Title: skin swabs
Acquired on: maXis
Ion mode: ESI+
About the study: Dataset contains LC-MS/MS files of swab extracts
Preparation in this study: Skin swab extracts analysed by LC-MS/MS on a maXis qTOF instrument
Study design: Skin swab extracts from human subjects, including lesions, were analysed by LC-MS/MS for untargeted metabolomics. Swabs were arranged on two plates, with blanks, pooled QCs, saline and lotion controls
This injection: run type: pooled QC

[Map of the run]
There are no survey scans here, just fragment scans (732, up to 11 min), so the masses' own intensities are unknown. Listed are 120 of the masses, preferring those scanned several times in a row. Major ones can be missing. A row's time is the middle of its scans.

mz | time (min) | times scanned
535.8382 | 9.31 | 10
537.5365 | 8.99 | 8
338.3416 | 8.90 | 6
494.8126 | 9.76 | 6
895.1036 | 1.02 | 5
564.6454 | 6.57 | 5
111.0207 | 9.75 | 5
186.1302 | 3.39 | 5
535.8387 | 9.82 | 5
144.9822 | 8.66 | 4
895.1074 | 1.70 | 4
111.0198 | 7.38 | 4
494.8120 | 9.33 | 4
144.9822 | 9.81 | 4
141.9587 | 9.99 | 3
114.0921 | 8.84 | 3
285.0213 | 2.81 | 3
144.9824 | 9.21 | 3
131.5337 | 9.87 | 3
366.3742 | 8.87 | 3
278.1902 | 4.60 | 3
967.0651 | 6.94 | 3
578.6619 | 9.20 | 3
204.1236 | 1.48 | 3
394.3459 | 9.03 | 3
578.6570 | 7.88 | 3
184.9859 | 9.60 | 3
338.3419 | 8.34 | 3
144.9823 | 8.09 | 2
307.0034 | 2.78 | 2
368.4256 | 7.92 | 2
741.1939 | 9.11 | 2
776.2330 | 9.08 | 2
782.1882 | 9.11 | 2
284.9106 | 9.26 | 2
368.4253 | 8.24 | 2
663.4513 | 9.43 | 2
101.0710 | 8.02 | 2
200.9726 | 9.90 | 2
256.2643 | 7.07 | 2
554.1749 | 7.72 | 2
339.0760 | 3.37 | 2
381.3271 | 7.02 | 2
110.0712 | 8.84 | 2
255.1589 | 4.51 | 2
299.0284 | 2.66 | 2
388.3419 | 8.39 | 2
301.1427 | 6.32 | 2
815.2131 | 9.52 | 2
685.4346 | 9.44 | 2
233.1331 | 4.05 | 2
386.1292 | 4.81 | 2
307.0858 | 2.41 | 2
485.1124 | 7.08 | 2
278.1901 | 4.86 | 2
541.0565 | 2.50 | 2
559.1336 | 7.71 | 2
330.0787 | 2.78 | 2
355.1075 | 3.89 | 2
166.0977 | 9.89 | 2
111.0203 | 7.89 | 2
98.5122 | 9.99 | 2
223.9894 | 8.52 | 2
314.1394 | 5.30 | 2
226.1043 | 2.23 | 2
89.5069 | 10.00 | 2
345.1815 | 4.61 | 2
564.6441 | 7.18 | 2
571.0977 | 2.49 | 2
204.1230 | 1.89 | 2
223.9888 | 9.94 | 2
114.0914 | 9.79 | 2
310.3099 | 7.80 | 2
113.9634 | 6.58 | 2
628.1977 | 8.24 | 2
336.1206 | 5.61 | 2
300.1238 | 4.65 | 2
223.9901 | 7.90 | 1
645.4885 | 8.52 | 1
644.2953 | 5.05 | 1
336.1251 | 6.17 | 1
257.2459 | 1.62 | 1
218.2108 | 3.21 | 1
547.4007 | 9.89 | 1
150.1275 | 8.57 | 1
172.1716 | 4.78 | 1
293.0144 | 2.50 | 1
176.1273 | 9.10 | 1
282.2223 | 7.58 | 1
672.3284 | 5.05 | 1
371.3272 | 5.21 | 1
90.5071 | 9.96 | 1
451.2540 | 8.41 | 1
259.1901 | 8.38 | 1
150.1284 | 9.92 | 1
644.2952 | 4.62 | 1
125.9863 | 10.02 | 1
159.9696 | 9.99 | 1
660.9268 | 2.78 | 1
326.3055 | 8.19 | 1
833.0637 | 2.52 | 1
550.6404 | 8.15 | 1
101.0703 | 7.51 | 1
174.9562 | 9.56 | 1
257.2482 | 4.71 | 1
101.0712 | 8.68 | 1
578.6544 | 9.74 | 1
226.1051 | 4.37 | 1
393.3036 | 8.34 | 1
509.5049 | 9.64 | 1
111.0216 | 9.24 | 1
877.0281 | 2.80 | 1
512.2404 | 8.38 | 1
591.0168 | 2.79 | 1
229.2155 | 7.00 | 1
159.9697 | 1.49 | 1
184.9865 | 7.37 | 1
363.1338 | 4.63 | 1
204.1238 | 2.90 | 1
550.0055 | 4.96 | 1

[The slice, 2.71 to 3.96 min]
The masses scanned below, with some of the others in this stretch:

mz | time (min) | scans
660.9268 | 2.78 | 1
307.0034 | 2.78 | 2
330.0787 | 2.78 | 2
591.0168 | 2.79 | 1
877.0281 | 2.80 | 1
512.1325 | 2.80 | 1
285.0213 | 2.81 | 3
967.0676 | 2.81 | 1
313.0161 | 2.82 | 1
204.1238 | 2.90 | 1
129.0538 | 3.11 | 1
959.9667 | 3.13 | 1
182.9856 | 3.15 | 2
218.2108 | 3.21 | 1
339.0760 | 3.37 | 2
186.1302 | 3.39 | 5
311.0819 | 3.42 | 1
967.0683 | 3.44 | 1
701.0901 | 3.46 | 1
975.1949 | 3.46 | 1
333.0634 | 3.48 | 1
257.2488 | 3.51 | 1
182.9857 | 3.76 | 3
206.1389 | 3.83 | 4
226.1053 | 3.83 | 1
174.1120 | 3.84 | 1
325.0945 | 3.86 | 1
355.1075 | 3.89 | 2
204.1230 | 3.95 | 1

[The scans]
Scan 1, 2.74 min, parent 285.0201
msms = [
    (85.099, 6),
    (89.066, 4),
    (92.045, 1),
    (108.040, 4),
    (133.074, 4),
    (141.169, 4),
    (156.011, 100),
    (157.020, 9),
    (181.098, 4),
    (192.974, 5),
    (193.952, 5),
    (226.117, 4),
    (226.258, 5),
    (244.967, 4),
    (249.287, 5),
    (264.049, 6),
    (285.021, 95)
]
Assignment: [M+H]+ of C10H9ClN4O2S, probably Sulfachloropyridazine, Nc1ccc(S(=O)(=O)Nc2ccc(Cl)nn2)cc1. This scan alone may not settle the call. Estimated probability 0.85.
Possible structures for C10H9ClN4O2S [M+H]+ (probability):
85% Sulfachloropyridazine, Nc1ccc(S(=O)(=O)Nc2ccc(Cl)nn2)cc1
4% Sulfaclozine, Nc1ccc(S(=O)(=O)Nc2cncc(Cl)n2)cc1
11% other

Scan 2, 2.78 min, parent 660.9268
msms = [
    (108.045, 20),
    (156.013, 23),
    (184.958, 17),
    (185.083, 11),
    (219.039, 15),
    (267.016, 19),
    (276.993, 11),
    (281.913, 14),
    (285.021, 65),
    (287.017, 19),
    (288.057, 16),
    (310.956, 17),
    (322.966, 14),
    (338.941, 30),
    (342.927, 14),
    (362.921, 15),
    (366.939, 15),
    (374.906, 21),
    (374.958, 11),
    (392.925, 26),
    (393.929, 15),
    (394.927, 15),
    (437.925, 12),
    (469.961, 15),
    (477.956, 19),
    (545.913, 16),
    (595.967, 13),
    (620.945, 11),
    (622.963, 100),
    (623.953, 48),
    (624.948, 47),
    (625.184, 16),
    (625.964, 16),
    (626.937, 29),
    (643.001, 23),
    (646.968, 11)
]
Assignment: Losses from the precursor: H2S to 626.937, HCl to 624.948.

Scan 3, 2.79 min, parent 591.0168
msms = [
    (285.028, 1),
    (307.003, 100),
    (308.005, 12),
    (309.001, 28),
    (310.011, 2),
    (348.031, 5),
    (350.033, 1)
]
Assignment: Comes out with scan 1, and the two masses fit one molecule, C10H9ClN4O2S, as [M+H]+ there and [2M+Na]+ here. The ion is then C20H18Cl2N8NaO4S2+.

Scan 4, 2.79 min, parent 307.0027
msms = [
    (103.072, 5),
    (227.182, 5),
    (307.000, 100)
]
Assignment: Comes out with scan 1, and together they fit one molecule, C10H9ClN4O2S, as [M+H]+ there and [M+Na]+ here. The ion is then C10H9ClN4NaO2S+.

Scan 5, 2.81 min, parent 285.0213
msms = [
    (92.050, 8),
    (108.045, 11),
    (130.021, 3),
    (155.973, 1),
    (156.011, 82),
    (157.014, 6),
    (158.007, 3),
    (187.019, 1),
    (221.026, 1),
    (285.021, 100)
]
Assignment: Sulfachloropyridazine, Nc1ccc(S(=O)(=O)Nc2ccc(Cl)nn2)cc1; C10H9ClN4O2S, [M+H]+. No standard was run. Estimated probability 0.91.
Possible structures for C10H9ClN4O2S [M+H]+ (probability):
91% Sulfachloropyridazine, Nc1ccc(S(=O)(=O)Nc2ccc(Cl)nn2)cc1
4% Sulfaclozine, Nc1ccc(S(=O)(=O)Nc2cncc(Cl)n2)cc1
5% other

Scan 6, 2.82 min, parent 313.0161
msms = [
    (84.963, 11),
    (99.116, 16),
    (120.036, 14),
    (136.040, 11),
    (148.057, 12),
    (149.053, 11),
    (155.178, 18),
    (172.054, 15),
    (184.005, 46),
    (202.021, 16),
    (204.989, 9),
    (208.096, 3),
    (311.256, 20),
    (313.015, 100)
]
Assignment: Unknown.

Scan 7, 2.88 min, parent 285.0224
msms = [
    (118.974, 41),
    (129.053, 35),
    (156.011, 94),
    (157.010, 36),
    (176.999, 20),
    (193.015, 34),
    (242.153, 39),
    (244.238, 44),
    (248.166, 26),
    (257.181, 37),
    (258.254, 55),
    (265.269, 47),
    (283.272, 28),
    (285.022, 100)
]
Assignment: Best ion formula, uncertain: C10H10ClN4O2S+. This scan alone may not settle the call.

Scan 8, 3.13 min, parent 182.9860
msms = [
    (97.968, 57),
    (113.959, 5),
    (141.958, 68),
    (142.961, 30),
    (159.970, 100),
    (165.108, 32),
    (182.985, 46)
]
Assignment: Reads as inorganic or metal-containing ion. Estimated probability 0.80.

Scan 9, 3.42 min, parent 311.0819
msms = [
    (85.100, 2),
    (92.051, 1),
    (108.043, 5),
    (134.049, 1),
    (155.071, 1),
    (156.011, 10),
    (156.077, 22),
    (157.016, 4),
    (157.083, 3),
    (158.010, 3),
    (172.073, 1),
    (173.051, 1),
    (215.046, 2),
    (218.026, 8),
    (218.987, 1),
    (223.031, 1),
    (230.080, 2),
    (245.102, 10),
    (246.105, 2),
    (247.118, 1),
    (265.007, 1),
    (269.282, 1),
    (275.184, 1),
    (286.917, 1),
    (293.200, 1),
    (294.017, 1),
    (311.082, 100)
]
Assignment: Level 3: C12H14N4O4S | [M+H]+ | Sulfadimethoxine or isomer | COc1cc(NS(=O)(=O)c2ccc(N)cc2)nc(OC)n1 The isomer Sulfadoxine (COc1ncnc(NS(=O)(=O)c2ccc(N)cc2)c1OC) fits about as well.

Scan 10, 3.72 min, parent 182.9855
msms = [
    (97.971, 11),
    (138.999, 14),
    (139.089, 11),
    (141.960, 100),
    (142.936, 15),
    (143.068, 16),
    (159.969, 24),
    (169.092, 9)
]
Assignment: Reads as inorganic or metal-containing ion. This scan alone may not settle the call. Estimated probability 0.72.

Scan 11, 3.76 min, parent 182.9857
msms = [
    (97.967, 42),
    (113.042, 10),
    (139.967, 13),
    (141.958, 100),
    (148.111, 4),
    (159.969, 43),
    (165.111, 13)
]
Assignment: Reads as inorganic or metal-containing ion. Estimated probability 0.80.

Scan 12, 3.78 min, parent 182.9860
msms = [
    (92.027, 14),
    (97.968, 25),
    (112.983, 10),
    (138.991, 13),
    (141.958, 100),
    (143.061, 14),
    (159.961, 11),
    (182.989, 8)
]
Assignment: Reads as inorganic or metal-containing ion. This scan alone may not settle the call. Estimated probability 0.78.

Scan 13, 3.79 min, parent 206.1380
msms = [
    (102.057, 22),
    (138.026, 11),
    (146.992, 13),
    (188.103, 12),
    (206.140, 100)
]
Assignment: The ion is C9H20NO4+. This scan alone may not settle the call.

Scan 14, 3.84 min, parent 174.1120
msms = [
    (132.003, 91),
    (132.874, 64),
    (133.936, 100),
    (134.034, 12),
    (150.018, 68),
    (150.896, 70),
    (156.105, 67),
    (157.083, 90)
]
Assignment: Best ion formula, uncertain: C8H16NO3+. Much of the strong signal is not assigned to this ion.

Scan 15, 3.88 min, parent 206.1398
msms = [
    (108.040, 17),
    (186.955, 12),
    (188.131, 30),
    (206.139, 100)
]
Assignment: The ion is C9H20NO4+. This scan alone may not settle the call.

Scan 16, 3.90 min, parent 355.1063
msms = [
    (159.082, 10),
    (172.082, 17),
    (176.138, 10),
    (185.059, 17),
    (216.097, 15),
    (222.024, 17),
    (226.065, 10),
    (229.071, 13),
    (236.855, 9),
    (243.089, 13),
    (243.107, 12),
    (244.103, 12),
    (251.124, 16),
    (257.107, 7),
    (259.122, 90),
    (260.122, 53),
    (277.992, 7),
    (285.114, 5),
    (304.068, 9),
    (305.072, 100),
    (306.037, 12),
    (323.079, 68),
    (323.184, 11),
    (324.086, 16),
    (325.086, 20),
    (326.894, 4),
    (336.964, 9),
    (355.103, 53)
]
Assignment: Losses from the precursor: CH4O to 323.079. Candidate ion formulas, none certain: C14H19N4O5S+, score 0.13.

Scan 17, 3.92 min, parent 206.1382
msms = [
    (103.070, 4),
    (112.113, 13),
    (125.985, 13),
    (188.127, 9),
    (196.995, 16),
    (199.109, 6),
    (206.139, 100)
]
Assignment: Losses from the precursor: H2O to 188.127. Best ion formula, uncertain: C9H20NO4+. This scan alone may not settle the call.

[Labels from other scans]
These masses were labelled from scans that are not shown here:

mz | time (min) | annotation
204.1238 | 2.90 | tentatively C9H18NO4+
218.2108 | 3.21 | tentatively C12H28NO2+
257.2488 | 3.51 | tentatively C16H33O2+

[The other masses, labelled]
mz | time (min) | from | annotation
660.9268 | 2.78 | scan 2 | unassigned
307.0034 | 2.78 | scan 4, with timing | probably [M+Na]+ of the molecule that gives 285.0213 (likely Sulfachloropyridazine), often an added standard
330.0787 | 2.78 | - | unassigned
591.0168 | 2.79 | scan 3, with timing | probably [2M+Na]+ of the molecule that gives 285.0213 (likely Sulfachloropyridazine), often an added standard
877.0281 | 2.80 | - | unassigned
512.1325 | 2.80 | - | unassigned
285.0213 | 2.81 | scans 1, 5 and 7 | likely Sulfachloropyridazine, C10H9ClN4O2S [M+H]+, often an added standard
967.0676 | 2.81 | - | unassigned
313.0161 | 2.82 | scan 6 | unassigned
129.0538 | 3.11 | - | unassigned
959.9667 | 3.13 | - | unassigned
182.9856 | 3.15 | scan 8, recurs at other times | probably an inorganic or metal-containing ion (perhaps background, or a peak's tail)
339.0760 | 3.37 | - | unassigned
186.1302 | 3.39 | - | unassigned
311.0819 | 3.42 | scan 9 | tentatively Sulfadimethoxine or an isomer, C12H14N4O4S [M+H]+, often an added standard
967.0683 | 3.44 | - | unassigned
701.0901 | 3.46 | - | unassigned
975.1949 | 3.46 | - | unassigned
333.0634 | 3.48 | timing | probably [M+Na]+ of the molecule that gives 311.0819 (tentatively Sulfadimethoxine or an isomer), often an added standard
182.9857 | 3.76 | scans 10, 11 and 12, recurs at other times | probably an inorganic or metal-containing ion (perhaps background, or a peak's tail)
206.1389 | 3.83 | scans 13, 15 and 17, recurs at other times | probably C9H20NO4+ (perhaps background, or a peak's tail)
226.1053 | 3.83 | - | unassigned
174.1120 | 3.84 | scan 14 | tentatively C8H16NO3+ (the spectrum may be mixed)
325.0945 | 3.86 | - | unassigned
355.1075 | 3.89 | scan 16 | unassigned
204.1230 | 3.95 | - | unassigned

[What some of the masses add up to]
- At 2.81 min, 3 masses probably come from one molecule, likely Sulfachloropyridazine (C10H9ClN4O2S), often an added standard: 285.0213 [M+H]+, 307.0034 [M+Na]+ and 591.0168 [2M+Na]+.
- At 3.42 min, 2 masses probably come from one molecule, tentatively Sulfadimethoxine or an isomer (C12H14N4O4S), often an added standard: 311.0819 [M+H]+ and 333.0634 [M+Na]+.